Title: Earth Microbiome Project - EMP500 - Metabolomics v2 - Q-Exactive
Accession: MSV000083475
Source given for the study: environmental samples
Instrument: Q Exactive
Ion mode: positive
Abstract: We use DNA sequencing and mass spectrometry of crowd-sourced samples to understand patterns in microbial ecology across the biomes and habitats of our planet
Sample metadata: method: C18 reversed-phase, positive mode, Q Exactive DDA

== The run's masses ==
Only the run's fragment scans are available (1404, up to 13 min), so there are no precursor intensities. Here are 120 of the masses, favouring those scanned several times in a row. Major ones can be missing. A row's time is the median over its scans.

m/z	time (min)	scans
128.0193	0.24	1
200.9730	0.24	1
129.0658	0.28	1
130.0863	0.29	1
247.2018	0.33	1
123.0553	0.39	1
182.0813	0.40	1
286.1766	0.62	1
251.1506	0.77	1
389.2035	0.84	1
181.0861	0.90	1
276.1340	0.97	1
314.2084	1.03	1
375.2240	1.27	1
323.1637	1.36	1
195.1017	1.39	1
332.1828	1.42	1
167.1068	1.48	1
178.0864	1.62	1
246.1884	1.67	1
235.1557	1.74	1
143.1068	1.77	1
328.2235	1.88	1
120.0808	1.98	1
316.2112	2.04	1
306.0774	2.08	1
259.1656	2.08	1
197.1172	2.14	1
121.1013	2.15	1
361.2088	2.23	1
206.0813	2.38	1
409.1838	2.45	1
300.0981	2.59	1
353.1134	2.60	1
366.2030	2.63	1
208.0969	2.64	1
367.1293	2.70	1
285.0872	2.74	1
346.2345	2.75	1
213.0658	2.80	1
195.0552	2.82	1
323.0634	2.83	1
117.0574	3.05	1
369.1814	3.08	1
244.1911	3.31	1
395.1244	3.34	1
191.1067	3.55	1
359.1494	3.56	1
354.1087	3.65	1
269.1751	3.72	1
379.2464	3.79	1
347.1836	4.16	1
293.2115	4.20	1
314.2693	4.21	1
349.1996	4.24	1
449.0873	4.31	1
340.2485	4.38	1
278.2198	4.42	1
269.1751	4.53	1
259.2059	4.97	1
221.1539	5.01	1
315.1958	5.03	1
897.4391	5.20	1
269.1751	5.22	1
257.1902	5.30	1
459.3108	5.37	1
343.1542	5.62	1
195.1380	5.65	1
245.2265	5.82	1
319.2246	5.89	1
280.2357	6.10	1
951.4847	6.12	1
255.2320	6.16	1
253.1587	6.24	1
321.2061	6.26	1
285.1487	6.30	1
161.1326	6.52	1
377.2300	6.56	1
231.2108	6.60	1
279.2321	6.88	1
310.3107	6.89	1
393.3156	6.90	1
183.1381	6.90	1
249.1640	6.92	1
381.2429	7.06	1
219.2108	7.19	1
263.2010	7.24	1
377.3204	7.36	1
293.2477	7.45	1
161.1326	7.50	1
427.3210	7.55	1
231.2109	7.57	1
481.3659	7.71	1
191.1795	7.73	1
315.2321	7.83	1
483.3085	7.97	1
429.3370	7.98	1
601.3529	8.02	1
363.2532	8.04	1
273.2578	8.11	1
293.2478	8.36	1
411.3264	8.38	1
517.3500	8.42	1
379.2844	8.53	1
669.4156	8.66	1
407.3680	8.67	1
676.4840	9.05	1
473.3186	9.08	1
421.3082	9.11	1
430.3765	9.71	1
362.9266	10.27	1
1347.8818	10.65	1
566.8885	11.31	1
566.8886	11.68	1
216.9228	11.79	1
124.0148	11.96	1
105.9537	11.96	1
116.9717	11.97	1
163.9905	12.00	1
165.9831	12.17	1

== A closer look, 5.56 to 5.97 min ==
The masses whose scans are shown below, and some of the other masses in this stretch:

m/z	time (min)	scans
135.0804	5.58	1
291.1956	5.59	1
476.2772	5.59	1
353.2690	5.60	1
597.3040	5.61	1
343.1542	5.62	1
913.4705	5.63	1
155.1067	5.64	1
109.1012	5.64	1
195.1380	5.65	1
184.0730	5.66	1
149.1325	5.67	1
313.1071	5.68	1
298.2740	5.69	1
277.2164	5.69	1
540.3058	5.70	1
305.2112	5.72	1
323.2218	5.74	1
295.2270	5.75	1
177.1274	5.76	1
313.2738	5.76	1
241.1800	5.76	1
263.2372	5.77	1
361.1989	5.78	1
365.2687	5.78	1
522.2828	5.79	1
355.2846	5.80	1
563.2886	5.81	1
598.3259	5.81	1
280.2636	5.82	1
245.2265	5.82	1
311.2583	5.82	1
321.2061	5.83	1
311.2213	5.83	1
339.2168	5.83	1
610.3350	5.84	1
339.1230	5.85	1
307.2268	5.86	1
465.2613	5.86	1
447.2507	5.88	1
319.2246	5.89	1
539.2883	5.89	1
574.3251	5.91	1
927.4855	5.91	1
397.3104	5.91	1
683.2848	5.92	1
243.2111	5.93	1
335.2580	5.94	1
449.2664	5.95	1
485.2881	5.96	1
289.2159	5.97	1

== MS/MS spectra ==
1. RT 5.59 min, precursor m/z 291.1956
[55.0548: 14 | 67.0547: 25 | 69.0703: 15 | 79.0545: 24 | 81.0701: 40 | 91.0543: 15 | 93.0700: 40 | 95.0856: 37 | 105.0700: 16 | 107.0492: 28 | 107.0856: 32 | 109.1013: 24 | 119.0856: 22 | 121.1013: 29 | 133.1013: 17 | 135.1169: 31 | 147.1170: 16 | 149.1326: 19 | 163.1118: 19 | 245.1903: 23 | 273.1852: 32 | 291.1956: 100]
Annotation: Fragment formulas: 93.0700 C7H9+, 81.0701 C6H9+. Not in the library, but it fragments like FA 18:4 offset by +13.9793 = +O -H2. So [M+H]+ of C18H26O3. Most simply CH2 oxidized to a carbonyl, position undetermined. The link is tentative.

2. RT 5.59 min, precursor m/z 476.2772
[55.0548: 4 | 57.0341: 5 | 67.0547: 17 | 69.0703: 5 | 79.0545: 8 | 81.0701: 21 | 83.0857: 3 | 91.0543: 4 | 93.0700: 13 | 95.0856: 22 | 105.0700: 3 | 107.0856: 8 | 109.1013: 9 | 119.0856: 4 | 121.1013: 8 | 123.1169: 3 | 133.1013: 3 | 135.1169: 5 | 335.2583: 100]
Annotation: Peaks explained: 335.2583 C21H35O3+, 95.0856 C7H11+, 81.0701 C6H9+. Level 3: LPE 18:3 | C23H42NO7P | [M+H]+.

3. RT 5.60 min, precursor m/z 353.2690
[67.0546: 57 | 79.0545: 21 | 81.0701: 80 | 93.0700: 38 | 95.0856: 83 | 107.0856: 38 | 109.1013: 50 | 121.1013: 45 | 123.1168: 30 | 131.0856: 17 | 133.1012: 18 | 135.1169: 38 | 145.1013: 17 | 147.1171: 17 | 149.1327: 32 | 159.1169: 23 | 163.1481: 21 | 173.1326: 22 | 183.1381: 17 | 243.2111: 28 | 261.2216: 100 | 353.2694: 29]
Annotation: Composition C21H37O4+; not identified further. Class: Fatty Acyls.

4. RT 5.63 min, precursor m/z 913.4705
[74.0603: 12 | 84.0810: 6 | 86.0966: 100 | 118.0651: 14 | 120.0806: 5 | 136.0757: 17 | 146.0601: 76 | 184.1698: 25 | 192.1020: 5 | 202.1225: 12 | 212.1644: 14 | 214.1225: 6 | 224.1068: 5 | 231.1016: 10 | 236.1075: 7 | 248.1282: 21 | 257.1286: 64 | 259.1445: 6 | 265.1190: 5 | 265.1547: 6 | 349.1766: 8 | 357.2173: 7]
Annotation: Fragments with one fitting formula: 136.0757 C8H10NO+, 118.0651 C8H8N+, 86.0966 C5H12N+, 84.0810 C5H10N+, 74.0603 C3H8NO+.

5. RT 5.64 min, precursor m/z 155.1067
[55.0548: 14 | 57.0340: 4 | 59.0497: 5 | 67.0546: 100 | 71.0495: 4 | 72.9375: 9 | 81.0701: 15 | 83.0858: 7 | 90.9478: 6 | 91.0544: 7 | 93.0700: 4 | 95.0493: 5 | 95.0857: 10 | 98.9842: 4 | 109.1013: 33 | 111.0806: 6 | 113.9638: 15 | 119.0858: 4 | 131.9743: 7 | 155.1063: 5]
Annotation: Fragments: 109.1013 C8H13+, 81.0701 C6H9+, 67.0546 C5H7+, 55.0548 C4H7+. Likely formula C9H14O2 ([M+H]+, ion C9H15O2+).

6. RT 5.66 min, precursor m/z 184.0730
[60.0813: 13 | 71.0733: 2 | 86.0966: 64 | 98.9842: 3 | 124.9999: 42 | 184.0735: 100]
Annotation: Assigned product ions: 124.9999 C2H6O4P+, 86.0966 C5H12N+, 60.0813 C3H10N+. Composition C5H15NO4P+; not identified further.

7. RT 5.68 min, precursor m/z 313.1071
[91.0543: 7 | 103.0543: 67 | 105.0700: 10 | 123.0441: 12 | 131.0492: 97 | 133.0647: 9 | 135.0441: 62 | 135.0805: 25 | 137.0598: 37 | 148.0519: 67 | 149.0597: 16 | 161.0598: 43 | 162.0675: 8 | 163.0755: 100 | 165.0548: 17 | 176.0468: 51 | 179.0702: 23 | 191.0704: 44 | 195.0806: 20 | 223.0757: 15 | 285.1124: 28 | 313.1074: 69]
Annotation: Assigned product ions: 163.0755 C10H11O2+, 131.0492 C9H7O+. Composition C18H17O5+; not identified further.

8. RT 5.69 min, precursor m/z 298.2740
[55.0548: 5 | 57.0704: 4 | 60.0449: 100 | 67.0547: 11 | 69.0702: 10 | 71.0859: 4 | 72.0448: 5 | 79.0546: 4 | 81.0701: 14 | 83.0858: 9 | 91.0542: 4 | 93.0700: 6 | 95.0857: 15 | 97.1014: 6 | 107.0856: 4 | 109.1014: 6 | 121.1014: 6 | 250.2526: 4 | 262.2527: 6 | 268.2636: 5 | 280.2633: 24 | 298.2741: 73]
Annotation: Fragments: 280.2633 C18H34NO+, 95.0857 C7H11+, 81.0701 C6H9+, 69.0702 C5H9+, 67.0547 C5H7+, 60.0449 C2H6NO+. Level 3: related to SPB 17:1;O2, with +C (+12.0000 Da). Formula C18H35NO2, [M+H]+. The link is tentative.

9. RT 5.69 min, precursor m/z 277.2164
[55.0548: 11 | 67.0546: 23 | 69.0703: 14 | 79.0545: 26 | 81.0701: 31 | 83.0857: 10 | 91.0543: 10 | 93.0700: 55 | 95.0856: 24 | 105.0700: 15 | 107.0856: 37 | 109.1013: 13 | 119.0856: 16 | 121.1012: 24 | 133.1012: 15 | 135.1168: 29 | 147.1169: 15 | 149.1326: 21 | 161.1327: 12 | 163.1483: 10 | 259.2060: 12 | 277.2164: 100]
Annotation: Assigned product ions: 107.0856 C8H11+, 93.0700 C7H9+. Composition C18H29O2+; not identified further.

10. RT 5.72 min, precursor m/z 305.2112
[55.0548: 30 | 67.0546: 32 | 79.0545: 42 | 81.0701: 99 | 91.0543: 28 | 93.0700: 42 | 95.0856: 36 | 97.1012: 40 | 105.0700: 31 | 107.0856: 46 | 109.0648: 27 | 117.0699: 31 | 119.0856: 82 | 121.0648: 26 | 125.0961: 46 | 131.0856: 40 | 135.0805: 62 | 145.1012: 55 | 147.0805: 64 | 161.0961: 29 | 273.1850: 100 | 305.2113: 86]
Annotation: Assigned ions: 147.0805 C10H11O+, 135.0805 C9H11O+, 119.0856 C9H11+, 81.0701 C6H9+. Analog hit: FA 18:3;O2 | [M+H-H2O]+ | delta +12.0000 | +C. Ion formula C19H29O3+. The scaffold is a hypothesis.

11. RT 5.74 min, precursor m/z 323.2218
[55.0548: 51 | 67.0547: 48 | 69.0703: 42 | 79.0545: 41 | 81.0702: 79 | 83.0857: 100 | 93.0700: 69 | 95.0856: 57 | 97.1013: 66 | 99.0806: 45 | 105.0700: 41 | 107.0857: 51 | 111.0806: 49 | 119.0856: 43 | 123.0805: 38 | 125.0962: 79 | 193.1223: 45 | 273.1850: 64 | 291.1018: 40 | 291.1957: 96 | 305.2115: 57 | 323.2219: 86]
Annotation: Fragment formulas: 125.0962 C8H13O+, 83.0857 C6H11+, 81.0702 C6H9+. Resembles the [M+H-H2O]+ spectrum of FA 18:3;O2 (m/z 293.2111); the precursor differs by +CH2O. Ion formula C19H31O4+. The scaffold is a hypothesis.

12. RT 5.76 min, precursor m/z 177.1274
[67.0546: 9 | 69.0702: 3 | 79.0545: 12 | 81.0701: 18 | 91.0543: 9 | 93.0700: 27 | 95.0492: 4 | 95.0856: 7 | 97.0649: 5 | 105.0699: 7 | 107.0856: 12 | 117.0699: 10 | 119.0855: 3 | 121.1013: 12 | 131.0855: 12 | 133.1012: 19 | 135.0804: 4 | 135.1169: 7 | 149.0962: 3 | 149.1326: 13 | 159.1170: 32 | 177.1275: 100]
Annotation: Composition C12H17O+; not identified further.

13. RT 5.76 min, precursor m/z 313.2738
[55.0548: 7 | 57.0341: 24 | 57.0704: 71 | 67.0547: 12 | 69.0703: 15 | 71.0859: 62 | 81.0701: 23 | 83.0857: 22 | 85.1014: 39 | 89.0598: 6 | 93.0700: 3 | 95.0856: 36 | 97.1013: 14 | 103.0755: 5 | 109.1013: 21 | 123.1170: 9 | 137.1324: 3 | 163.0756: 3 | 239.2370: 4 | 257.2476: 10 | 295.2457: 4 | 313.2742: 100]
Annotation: Fragments: 95.0856 C7H11+, 85.1014 C6H13+, 81.0701 C6H9+, 71.0859 C5H11+, 57.0704 C4H9+, 57.0341 C3H5O+. [M+H-H2O]+ of MG 16:0, C19H38O4.

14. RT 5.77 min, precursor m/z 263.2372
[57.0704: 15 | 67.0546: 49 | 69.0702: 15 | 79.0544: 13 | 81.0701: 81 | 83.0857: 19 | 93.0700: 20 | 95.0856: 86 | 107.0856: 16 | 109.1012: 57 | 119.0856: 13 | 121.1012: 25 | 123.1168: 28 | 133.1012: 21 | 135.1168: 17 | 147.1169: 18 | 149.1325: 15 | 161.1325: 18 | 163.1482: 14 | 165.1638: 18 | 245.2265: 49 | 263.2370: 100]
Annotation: Peaks explained: 95.0856 C7H11+, 81.0701 C6H9+. Composition C18H31O+; not identified further. Class: Fatty Acyls.

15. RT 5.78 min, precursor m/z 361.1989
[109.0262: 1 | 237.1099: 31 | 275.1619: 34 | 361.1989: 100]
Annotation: Assigned ions: 275.1619 C15H24NaO3+, 237.1099 C11H18NaO4+. Likely formula C19H30O5 ([M+Na]+, ion C19H30NaO5+).

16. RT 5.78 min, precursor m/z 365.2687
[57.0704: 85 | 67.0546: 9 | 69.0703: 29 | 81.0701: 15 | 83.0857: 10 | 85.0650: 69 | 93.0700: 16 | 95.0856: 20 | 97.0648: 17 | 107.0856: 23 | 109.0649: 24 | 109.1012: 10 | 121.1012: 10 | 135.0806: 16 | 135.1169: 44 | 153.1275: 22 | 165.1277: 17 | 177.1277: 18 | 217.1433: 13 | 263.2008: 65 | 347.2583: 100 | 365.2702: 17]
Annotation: Assigned ions: 347.2583 C22H35O3+, 85.0650 C5H9O+, 57.0704 C4H9+. Composition C22H37O4+; not identified further.

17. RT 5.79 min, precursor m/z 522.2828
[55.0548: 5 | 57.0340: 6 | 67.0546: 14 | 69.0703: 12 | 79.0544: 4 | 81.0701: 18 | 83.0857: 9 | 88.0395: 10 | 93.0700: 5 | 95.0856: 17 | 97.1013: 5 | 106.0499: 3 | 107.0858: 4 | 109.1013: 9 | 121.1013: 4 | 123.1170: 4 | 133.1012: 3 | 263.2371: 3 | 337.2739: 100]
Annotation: Assigned product ions: 337.2739 C21H37O3+, 95.0856 C7H11+, 81.0701 C6H9+. Composition C24H45NO9P+; not identified further. Class: Glycerophospholipids.

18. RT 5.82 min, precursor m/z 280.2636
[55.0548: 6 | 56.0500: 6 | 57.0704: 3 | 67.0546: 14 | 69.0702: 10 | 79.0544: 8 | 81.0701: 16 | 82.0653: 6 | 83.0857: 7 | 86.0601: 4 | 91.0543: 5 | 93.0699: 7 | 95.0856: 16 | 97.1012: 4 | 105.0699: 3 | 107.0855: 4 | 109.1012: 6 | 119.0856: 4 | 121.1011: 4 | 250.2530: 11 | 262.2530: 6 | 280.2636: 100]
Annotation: Peaks explained: 95.0856 C7H11+, 81.0701 C6H9+. Composition C18H34NO+; not identified further.

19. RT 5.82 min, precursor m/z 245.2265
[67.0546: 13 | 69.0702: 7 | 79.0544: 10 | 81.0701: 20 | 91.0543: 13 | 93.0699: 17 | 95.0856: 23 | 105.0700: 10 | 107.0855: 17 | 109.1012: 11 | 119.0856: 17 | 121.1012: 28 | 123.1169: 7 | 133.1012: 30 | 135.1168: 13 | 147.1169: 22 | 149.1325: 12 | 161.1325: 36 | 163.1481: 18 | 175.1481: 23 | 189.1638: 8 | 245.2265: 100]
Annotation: Assigned ions: 175.1481 C13H19+, 161.1325 C12H17+, 95.0856 C7H11+. Composition C18H29+; not identified further.

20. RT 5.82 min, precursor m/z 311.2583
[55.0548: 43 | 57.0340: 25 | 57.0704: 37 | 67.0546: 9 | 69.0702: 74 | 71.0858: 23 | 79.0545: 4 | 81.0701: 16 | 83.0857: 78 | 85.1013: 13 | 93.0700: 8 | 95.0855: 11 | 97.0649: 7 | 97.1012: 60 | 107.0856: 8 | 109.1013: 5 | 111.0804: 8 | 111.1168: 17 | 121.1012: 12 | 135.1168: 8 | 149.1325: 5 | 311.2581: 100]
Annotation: Fragments: 97.1012 C7H13+, 83.0857 C6H11+, 69.0702 C5H9+, 57.0704 C4H9+, 57.0340 C3H5O+, 55.0548 C4H7+. Composition C19H35O3+; not identified further. Class: Glycerolipids.

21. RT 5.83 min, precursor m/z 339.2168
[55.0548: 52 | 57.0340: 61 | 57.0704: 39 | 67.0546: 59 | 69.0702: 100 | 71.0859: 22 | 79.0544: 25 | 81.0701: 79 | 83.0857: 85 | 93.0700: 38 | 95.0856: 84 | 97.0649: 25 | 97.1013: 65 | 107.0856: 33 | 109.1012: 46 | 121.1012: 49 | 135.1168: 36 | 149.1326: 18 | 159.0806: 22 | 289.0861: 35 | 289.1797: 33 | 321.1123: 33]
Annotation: Appears at about the same time as scan 15, and together they fit one molecule, C19H30O5, as [M+Na]+ there and [M+H]+ here. That would make the ion C19H31O5+.

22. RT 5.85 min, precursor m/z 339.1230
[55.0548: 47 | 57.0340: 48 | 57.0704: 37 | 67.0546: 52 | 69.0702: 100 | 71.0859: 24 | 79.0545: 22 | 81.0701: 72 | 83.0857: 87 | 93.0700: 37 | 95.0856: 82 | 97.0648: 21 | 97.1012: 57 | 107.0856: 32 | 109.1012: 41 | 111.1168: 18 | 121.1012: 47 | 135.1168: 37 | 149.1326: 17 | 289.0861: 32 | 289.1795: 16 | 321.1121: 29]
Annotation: Fragments: 95.0856 C7H11+, 83.0857 C6H11+, 81.0701 C6H9+, 69.0702 C5H9+, 67.0546 C5H7+, 57.0340 C3H5O+. Composition C20H19O5+; not identified further.

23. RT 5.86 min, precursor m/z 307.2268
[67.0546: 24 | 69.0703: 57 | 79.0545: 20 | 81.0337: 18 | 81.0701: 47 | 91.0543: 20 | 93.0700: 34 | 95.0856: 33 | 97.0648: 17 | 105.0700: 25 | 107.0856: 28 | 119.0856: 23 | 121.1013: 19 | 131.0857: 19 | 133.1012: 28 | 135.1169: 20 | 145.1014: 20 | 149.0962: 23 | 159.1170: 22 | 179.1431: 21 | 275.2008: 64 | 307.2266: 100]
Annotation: Assigned product ions: 275.2008 C18H27O2+, 81.0701 C6H9+, 69.0703 C5H9+. Composition C19H31O3+; not identified further.
Candidates for C19H30O3 [M+H]+, with the chance of each: 10% CCC=CCC1C(=O)C=CC1CCCCCCCC(=O)OC | 90% none of these

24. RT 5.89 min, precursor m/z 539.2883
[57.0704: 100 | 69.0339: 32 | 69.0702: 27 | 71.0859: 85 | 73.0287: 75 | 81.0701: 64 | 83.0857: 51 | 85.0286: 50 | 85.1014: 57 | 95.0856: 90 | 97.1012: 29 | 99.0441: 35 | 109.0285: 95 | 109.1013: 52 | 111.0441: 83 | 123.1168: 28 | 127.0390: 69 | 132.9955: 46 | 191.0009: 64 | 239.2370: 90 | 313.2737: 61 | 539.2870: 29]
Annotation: Ion formula probably C25H47O10S+. Another ion of the same compound would help confirm this.

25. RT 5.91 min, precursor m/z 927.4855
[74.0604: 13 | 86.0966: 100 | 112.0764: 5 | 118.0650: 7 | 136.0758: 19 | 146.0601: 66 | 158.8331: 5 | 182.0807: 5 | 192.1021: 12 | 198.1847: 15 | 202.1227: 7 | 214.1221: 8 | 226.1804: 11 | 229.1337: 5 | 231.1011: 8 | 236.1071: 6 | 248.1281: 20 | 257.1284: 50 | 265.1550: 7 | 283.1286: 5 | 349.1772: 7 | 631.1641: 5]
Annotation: Fragments with one fitting formula: 136.0758 C8H10NO+, 118.0650 C8H8N+, 86.0966 C5H12N+, 74.0604 C3H8NO+.

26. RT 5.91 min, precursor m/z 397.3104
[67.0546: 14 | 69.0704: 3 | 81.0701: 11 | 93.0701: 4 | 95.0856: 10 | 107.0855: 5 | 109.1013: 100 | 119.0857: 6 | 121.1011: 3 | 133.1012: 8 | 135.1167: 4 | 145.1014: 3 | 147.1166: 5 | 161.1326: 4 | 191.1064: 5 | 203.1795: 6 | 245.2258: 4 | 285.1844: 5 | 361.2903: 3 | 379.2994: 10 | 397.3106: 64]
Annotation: Fragment formulas: 109.1013 C8H13+, 81.0701 C6H9+, 67.0546 C5H7+. Composition C27H41O2+; not identified further. Class: Steroids and steroid derivatives.

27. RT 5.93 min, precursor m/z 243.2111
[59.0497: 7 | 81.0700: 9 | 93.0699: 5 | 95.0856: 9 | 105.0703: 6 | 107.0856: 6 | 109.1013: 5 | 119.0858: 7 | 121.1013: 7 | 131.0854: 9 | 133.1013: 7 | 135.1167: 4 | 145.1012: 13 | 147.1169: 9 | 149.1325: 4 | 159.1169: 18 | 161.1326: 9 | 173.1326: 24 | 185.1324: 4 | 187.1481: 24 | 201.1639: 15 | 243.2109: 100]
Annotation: Fragments: 187.1481 C14H19+, 173.1326 C13H17+, 159.1169 C12H15+. Composition C18H27+; not identified further.
Candidates, with the chance of each: 6% CC(=CCO)C1=CC2=C(CCCC1)CCCC2(C)C as [M+H-H2O]+ | 4% CC1=CCC2(O)C(C)(C)C3CC1C2(C)CC3=C(C)C as [M+H-H2O]+ | 3% C=C1C=C2CCC3CCCC2(C3C)C2C1C2(C)C as [M+H]+ | 87% none of these

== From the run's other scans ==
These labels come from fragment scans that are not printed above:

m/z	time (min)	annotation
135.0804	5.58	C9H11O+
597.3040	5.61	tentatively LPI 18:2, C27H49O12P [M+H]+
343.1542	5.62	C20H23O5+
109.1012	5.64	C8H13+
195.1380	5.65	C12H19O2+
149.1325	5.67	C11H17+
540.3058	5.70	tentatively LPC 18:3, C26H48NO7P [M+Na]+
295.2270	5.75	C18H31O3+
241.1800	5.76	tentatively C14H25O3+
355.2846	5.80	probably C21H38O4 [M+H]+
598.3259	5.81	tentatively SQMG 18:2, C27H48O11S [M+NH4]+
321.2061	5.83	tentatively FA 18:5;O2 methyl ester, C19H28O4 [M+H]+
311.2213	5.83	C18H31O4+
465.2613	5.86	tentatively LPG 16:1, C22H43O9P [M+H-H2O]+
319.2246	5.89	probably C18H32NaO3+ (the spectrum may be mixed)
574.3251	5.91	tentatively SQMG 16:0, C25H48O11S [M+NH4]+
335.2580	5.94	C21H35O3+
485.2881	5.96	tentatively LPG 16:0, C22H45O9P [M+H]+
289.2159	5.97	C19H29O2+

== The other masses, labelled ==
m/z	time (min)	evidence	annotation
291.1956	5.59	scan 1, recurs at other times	probably C18H26O3 [M+H]+ (perhaps background, or a peak's tail)
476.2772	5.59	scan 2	LPE 18:3, C23H42NO7P [M+H]+
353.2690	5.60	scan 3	C21H37O4+
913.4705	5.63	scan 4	not assigned
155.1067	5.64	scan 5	probably C9H14O2 [M+H]+
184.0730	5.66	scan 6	C5H15NO4P+
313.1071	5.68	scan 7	C18H17O5+
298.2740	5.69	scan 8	probably C18H35NO2 [M+H]+
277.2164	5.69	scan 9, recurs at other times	C18H29O2+ (perhaps background, or a peak's tail)
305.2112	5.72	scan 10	C19H29O3+
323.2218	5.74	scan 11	C19H31O4+
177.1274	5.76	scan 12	C12H17O+
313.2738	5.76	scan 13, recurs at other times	MG 16:0, C19H38O4 [M+H-H2O]+ (perhaps background, or a peak's tail)
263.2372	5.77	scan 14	C18H31O+
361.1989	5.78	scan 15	probably C19H30O5 [M+Na]+
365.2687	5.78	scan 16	C22H37O4+
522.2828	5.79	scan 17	C24H45NO9P+
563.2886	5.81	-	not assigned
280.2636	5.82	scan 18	C18H34NO+
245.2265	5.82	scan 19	C18H29+
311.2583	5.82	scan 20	C19H35O3+
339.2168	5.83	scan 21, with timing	probably [M+H]+ of the molecule that gives 361.1989 (C19H30O5)
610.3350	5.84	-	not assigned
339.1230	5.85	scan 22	C20H19O5+
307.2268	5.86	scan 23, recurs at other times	C19H31O3+ (perhaps background, or a peak's tail)
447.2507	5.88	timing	probably [M+H-2H2O]+ of the molecule that gives 465.2613 (tentatively LPG 16:1)
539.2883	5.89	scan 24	tentatively C25H47O10S+
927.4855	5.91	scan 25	not assigned
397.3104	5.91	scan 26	C27H41O2+
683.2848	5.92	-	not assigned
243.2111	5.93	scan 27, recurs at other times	C18H27+ (perhaps background, or a peak's tail)
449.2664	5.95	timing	probably [M+H-2H2O]+ of the molecule that gives 485.2881 (tentatively LPG 16:0)

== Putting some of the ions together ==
- At 5.78 min, 2 masses probably come from one molecule, C19H30O5: 361.1989 [M+Na]+ and 339.2168 [M+H]+.
- At 5.86 min, 2 masses probably come from one molecule, tentatively LPG 16:1 (C22H43O9P): 465.2613 [M+H-H2O]+ and 447.2507 [M+H-2H2O]+.
- At 5.96 min, 2 masses probably come from one molecule, tentatively LPG 16:0 (C22H45O9P): 485.2881 [M+H]+ and 449.2664 [M+H-2H2O]+.